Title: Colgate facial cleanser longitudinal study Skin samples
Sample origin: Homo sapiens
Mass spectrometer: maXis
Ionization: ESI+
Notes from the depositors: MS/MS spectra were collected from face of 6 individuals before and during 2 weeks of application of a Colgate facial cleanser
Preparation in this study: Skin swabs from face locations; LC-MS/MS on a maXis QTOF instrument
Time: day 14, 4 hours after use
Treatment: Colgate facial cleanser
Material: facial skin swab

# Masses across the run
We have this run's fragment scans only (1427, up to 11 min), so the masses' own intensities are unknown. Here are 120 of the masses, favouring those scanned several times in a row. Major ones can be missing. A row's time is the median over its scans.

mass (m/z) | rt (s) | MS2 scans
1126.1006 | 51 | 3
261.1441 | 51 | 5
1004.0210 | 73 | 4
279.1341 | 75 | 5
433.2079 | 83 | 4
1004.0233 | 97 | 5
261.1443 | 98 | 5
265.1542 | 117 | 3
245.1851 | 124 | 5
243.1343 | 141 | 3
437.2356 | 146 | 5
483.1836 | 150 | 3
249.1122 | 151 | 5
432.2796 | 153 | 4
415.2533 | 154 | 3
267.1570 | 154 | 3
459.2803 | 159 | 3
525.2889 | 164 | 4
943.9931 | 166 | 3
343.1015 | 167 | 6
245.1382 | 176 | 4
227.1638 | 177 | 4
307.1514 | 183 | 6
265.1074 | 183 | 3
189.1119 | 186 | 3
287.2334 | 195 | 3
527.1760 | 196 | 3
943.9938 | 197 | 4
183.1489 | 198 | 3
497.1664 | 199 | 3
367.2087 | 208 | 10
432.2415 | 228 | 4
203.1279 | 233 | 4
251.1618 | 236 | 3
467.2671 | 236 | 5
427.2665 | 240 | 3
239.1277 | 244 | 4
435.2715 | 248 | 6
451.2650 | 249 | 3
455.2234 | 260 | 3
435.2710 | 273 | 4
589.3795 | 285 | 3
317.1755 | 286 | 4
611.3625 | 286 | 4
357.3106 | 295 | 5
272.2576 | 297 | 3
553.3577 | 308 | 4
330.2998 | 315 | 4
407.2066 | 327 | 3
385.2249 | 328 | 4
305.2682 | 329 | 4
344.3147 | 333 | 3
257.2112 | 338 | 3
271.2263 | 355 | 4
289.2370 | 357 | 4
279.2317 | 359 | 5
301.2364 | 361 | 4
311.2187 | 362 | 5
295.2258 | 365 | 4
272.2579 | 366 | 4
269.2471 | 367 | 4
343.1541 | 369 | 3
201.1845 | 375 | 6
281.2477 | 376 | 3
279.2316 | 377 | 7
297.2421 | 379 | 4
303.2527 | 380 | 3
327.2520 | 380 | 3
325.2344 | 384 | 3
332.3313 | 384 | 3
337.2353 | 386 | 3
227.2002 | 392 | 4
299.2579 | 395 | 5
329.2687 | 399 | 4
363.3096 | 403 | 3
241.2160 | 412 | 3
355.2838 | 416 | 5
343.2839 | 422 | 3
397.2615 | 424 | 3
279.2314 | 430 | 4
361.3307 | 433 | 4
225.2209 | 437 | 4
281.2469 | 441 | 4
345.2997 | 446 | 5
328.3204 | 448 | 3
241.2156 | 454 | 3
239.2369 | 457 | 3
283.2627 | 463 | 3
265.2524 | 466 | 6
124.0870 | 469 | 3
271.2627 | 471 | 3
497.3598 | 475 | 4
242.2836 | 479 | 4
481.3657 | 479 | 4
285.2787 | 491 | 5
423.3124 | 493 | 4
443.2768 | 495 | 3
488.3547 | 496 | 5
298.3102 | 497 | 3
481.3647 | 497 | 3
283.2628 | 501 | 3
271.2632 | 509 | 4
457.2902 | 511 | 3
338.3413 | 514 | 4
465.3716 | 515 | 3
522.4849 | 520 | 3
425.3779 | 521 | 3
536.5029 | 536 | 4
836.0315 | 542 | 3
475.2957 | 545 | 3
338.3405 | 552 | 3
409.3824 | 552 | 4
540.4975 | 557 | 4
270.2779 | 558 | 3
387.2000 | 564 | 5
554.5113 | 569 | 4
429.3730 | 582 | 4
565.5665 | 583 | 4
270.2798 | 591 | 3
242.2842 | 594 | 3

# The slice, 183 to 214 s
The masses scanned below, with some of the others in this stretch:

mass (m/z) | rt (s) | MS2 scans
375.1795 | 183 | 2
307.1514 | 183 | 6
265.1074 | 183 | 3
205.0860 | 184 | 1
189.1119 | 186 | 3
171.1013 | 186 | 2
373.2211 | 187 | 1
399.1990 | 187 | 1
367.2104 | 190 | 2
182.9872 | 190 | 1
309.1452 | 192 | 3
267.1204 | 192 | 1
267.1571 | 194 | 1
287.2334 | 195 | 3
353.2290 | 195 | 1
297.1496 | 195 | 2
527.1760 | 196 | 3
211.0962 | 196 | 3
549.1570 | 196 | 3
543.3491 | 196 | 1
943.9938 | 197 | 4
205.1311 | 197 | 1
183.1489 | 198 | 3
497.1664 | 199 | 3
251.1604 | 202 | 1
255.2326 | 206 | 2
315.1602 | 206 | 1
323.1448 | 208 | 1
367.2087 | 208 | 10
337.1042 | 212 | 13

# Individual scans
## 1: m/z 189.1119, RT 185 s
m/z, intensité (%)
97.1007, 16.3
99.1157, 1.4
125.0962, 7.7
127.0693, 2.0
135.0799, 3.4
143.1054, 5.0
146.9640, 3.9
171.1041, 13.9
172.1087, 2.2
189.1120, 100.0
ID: Tentatively Azelaic acid, O=C(O)CCCCCCCC(=O)O (C9H16O4, [M+H]+).
Peak formulas, by exact mass: 97.1007 C7H13+; 99.1157 C7H15+; 125.0962 C8H13O+; 135.0799 C9H11O+; 143.1054 C8H15O2+; 189.1120 C9H17O4+ (precursor)
Structure candidates for C9H16O4 [M+H]+, most likely first: Azelaic acid, O=C(O)CCCCCCCC(=O)O (0.66); something else (0.34)

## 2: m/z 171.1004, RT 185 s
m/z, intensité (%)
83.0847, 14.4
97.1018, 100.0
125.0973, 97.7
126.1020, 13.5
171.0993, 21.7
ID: Appears at about the same time as scan 1, and the two masses fit one molecule, C9H16O4, as [M+H]+ there and [M+H-H2O]+ here. The ion is then C9H15O3+.
Peak formulas, by exact mass: 83.0847 C6H11+; 97.1018 C7H13+; 171.0993 C9H15O3+ (precursor)

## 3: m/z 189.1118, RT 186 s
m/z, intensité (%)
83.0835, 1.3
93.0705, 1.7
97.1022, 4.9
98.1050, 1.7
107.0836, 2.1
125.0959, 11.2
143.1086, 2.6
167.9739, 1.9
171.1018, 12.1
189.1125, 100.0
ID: Neutral formula C9H16O4 ([M+H]+); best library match Azelaic acid, SMILES O=C(O)CCCCCCCC(=O)O. Lipid shorthand: FA 9:1;O2.
Peak formulas, by exact mass: 97.1022 C7H13+; 125.0959 C8H13O+; 171.1018 C9H15O3+; 189.1125 C9H17O4+ (precursor)

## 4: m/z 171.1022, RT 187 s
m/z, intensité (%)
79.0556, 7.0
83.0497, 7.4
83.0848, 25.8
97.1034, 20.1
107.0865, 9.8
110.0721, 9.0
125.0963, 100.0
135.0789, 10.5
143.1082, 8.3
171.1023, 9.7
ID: Comes out with scan 3, and together they fit one molecule, C9H16O4, as [M+H]+ there and [M+H-H2O]+ here. The ion is then C9H15O3+.
Peak formulas, by exact mass: 83.0497 C5H7O+; 83.0848 C6H11+; 107.0865 C8H11+; 125.0963 C8H13O+; 135.0789 C9H11O+; 171.1023 C9H15O3+ (precursor)

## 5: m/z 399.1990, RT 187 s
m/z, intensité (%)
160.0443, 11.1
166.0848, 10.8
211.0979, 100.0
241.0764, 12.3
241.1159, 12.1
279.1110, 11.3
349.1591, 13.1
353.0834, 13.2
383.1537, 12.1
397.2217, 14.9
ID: Comes out with scan 3, and together they fit one molecule, C9H16O4, as [M+H]+ there and [2M+Na]+ here. The ion is then C18H32NaO8+.

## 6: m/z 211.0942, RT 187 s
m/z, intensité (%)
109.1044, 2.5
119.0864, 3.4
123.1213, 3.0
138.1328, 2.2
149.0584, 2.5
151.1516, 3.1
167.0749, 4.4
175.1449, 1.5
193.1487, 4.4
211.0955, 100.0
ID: Tentative composition C9H16NaO4+. A better scan would help confirm this.

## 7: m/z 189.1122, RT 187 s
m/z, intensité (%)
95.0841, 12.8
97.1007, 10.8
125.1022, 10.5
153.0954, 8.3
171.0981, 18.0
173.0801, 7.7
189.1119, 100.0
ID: C9H17O4+; most likely C9H16O4 as [M+H]+. No structure assigned.

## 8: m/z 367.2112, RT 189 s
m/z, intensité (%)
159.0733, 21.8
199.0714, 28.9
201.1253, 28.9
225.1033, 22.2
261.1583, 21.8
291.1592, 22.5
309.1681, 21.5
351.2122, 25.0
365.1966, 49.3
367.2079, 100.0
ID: Tentative composition C18H32NaO6+. A better scan would help confirm this.

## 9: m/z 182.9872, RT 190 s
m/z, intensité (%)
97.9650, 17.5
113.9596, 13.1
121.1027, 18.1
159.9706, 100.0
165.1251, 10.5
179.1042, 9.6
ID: Reads as inorganic or metal-containing ion.

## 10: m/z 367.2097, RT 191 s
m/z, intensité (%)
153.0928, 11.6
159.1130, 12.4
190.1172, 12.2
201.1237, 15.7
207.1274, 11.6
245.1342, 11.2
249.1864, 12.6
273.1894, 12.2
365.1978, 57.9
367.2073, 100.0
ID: Tentative composition C18H32NaO6+. A better scan would help confirm this.

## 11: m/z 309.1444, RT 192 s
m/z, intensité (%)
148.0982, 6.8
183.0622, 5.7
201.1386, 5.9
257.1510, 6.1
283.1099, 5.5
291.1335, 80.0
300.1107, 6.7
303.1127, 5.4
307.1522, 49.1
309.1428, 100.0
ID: C15H21N2O5+; most likely C15H20N2O5 as [M+H]+. No structure assigned. A better scan would help confirm this.
Peak formulas, by exact mass: 201.1386 C13H17N2+; 291.1335 C15H19N2O4+; 309.1428 C15H21N2O5+ (precursor)

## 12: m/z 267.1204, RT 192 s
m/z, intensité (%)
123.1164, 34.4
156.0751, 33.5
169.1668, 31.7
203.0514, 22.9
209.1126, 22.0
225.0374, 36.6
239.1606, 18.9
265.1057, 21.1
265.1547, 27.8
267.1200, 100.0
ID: Tentative composition C12H20NaO5+. This ion alone may not settle the call.

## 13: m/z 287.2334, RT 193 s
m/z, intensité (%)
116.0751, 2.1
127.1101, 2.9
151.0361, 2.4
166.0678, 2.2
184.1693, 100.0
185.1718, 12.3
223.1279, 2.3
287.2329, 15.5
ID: [M+H]+ of C15H30N2O3, probably carboxymethyl-dimethyl-[3-(octanoylamino)propyl]azanium, CCCCCCCC(=O)NCCC[N+](C)(C)CC(=O)[O-]. A better scan would help confirm this.
Peak formulas, by exact mass: 184.1693 C11H22NO+ (piece *CCCNC(=O)CCCCCCC); 287.2329 C15H31N2O3+ (precursor)
Structure candidates for C15H30N2O3 [M+H]+, most likely first: carboxymethyl-dimethyl-[3-(octanoylamino)propyl]azanium, CCCCCCCC(=O)NCCC[N+](C)(C)CC(=O)[O-] (0.71); something else (0.29)

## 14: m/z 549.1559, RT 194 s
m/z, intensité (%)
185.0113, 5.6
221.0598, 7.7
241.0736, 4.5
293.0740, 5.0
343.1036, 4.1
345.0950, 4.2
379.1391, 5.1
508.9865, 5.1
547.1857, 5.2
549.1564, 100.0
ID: Tentative composition C24H30NaO13+. A better scan would help confirm this.

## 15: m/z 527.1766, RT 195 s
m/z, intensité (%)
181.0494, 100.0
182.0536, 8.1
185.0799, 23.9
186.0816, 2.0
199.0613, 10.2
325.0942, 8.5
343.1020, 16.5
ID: Tentatively COc1cc(C(=O)OCC2OC(Oc3cc(OC)c(OC)c(OC)c3)C(O)C(O)C2O)cc(OC)c1O or a related isomer (C24H30O13, [M+H]+).
Peak formulas, by exact mass: 181.0494 C9H9O4+; 185.0799 C9H13O4+; 343.1020 C15H19O9+
Structure candidates for C24H30O13 [M+H]+, most likely first: COc1cc(C(=O)OCC2OC(Oc3cc(OC)c(OC)c(OC)c3)C(O)C(O)C2O)cc(OC)c1O (0.12); COc1cc(OC)c(OC2OC(COC(=O)c3cc(OC)c(O)c(OC)c3)C(O)C(O)C2O)c(OC)c1 (in silico) (0.04); something else (0.84)

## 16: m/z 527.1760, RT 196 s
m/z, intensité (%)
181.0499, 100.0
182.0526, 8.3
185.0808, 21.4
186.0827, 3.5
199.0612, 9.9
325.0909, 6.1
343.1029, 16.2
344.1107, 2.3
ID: Tentatively COc1cc(C(=O)OCC2OC(Oc3cc(OC)c(OC)c(OC)c3)C(O)C(O)C2O)cc(OC)c1O or a related isomer (C24H30O13, [M+H]+). Likely class: Tannins.
Peak formulas, by exact mass: 181.0499 C9H9O4+; 185.0808 C9H13O4+; 199.0612 C9H11O5+; 325.0909 C15H17O8+; 343.1029 C15H19O9+
Structure candidates for C24H30O13 [M+H]+, most likely first: COc1cc(C(=O)OCC2OC(Oc3cc(OC)c(OC)c(OC)c3)C(O)C(O)C2O)cc(OC)c1O (0.12); COc1cc(OC)c(OC2OC(COC(=O)c3cc(OC)c(O)c(OC)c3)C(O)C(O)C2O)c(OC)c1 (in silico) (0.04); something else (0.84)

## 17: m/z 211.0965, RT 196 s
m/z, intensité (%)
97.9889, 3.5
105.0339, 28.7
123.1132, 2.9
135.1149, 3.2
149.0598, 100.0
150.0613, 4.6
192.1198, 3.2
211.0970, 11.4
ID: [M+H]+ of C11H14O4, probably 2-(2-Hydroxyethoxy)ethyl benzoate, O=C(OCCOCCO)c1ccccc1. Likely class: Benzene and substituted derivatives.
Peak formulas, by exact mass: 105.0339 C7H5O+ benzoyl; 149.0598 C9H9O2+ (piece *CCOC(=O)c1ccccc1); 211.0970 C11H15O4+ (precursor)
Structure candidates for C11H14O4 [M+H]+, most likely first: 2-(2-Hydroxyethoxy)ethyl benzoate, O=C(OCCOCCO)c1ccccc1 (0.75); something else (0.25)

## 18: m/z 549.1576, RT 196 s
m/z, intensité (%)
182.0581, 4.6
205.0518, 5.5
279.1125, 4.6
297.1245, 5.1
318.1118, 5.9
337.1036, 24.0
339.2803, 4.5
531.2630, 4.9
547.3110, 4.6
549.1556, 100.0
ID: Elutes with scan 15, and together they fit one molecule, C24H30O13, as [M+H]+ there and [M+Na]+ here. So this ion is probably C24H30NaO13+.

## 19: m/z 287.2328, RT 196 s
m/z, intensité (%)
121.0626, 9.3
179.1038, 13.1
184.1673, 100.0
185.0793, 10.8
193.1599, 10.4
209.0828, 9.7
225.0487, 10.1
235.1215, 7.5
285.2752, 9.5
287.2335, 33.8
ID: Composition C15H31N2O3+; not identified further. A better scan would help confirm this. Some main peaks are unassigned, so the spectrum may be mixed.

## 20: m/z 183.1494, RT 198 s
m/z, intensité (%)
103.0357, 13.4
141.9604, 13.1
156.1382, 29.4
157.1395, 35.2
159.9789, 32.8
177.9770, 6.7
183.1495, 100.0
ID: Tentative composition C10H19N2O+.

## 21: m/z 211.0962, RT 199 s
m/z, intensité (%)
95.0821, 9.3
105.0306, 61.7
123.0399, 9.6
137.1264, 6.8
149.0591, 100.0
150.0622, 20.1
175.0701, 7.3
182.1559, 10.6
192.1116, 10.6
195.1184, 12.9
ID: Composition C11H15O4+; not identified further. A better scan would help confirm this.

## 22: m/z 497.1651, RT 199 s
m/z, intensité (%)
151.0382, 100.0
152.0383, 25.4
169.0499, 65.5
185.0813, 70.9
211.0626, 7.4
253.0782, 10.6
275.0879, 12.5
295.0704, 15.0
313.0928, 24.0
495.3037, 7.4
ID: C23H29O12+; most likely C23H28O12 as [M+H]+. No structure assigned. A better scan would help confirm this.
Peak formulas, by exact mass: 151.0382 C8H7O3+; 169.0499 C8H9O4+; 185.0813 C9H13O4+; 313.0928 C14H17O8+
Structure candidates for C23H28O12 [M+H]+, most likely first: COc1cc(C(=O)OCC2OC(Oc3cc(OC)c(OC)c(OC)c3)C(O)C(O)C2O)ccc1O (0.11); something else (0.89)

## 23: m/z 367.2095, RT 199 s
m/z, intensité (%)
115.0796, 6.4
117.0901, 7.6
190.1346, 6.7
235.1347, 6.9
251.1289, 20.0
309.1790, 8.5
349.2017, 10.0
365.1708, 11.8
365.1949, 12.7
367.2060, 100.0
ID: Tentative composition C18H32NaO6+. A better scan would help confirm this.

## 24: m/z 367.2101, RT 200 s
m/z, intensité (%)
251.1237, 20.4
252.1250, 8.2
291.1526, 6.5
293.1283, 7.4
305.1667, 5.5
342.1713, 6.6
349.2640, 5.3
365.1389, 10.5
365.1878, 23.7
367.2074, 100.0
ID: Tentative composition C18H32NaO6+. A better scan would help confirm this.

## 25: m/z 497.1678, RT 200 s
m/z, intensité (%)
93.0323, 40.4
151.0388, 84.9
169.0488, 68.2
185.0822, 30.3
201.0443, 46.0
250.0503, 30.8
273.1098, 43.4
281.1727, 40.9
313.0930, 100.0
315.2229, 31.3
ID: Tentative composition C23H29O12+. A better scan would help confirm this. Some main peaks are unassigned, so the spectrum may be mixed.

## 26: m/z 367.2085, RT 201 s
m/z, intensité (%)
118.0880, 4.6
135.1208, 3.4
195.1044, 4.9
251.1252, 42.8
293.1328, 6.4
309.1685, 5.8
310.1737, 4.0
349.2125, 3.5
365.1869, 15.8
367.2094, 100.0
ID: Tentative composition C18H32NaO6+. Likely class: Fatty Acyls.
Peak formulas, by exact mass: 251.1252 C12H20NaO4+; 293.1328 C14H22NaO5+; 367.2094 C18H32NaO6+ (precursor)

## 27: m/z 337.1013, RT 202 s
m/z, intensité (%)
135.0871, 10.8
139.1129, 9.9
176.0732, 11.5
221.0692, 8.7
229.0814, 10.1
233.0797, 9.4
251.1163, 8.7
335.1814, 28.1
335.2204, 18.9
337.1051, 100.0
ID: Tentative composition C18H18NaO5+. This ion alone may not settle the call.

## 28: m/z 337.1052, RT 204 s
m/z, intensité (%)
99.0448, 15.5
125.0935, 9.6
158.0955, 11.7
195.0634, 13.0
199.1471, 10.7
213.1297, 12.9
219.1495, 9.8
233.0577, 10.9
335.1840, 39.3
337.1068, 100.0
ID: Tentative composition C18H18NaO5+. This ion alone may not settle the call.

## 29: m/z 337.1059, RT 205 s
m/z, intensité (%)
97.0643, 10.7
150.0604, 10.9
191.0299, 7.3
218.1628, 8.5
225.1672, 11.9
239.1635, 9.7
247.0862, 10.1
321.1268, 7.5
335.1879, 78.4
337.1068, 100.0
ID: Tentative composition C18H18NaO5+. This ion alone may not settle the call.

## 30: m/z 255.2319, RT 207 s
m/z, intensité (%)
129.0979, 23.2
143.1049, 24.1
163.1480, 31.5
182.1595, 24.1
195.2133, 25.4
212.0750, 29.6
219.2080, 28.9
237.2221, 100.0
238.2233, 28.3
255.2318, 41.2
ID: C16H31O2+; most likely C16H30O2 as [M+H]+. No structure assigned. Some main peaks are unassigned, so the spectrum may be mixed.

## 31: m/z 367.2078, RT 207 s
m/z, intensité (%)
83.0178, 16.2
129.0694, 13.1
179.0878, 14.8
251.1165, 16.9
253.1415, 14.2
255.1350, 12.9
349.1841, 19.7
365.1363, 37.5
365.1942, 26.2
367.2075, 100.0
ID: Tentative composition C18H32NaO6+. A better scan would help confirm this.

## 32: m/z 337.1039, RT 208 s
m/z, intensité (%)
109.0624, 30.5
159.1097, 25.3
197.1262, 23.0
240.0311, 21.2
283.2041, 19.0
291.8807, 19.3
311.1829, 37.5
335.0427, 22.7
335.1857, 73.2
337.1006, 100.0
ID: Composition C18H18NaO5+; not identified further. This ion alone may not settle the call. Some main peaks are unassigned, so the spectrum may be mixed.

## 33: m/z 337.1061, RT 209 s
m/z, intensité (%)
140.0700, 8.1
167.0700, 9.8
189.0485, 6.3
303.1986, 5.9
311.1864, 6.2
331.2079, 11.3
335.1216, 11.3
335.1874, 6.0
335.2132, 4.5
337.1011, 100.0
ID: Tentative composition C18H18NaO5+. This ion alone may not settle the call.

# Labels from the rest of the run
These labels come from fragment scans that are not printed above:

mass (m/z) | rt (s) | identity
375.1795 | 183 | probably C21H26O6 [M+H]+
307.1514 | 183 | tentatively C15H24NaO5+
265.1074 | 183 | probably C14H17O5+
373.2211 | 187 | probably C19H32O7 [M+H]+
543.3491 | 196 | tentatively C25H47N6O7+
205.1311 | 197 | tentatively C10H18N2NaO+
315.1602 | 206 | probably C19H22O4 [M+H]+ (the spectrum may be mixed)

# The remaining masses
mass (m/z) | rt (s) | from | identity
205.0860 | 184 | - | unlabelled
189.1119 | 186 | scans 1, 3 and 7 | putatively Azelaic acid, C9H16O4 [M+H]+
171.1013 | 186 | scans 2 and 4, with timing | probably [M+H-H2O]+ of the molecule that gives 189.1119 (putatively Azelaic acid)
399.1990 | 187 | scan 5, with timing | probably [2M+Na]+ of the molecule that gives 189.1119 (putatively Azelaic acid)
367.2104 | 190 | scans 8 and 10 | tentatively C18H32NaO6+
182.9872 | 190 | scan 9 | probably an inorganic or metal-containing ion
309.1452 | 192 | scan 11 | probably C15H20N2O5 [M+H]+
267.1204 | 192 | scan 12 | tentatively C12H20NaO5+
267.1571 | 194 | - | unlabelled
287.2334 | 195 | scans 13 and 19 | likely carboxymethyl-dimethyl-[3-(octanoylamino)propyl]azanium, C15H30N2O3 [M+H]+, usually a lab contaminant
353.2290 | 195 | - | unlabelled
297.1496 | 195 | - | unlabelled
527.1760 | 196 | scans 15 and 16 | tentatively COc1cc(C(=O)OCC2OC(Oc3cc(OC)c(OC)c(OC)c3)C(O)C(O)C2O)cc(OC)c1O or an isomer, C24H30O13 [M+H]+
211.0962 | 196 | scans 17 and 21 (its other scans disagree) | likely 2-(2-Hydroxyethoxy)ethyl benzoate, C11H14O4 [M+H]+, usually a lab contaminant
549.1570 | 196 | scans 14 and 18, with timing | probably [M+Na]+ of the molecule that gives 527.1760 (C24H30O13)
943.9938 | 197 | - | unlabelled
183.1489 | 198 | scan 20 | tentatively C10H19N2O+
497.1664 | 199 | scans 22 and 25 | probably C23H28O12 [M+H]+
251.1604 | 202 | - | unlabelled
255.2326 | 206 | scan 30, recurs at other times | probably C16H30O2 [M+H]+ (the spectrum may be mixed) (perhaps background, or a peak's tail)
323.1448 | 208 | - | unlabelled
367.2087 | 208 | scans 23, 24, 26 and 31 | tentatively C18H32NaO6+
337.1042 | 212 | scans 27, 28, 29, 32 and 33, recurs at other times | tentatively C18H18NaO5+ (perhaps background, or a peak's tail)

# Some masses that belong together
- At 186 s, 3 masses probably come from one molecule, putatively Azelaic acid (C9H16O4): 189.1119 [M+H]+, 171.1013 [M+H-H2O]+ and 399.1990 [2M+Na]+.
- At 196 s, 2 masses probably come from one molecule, tentatively COc1cc(C(=O)OCC2OC(Oc3cc(OC)c(OC)c(OC)c3)C(O)C(O)C2O)cc(OC)c1O or an isomer (C24H30O13): 527.1760 [M+H]+ and 549.1570 [M+Na]+.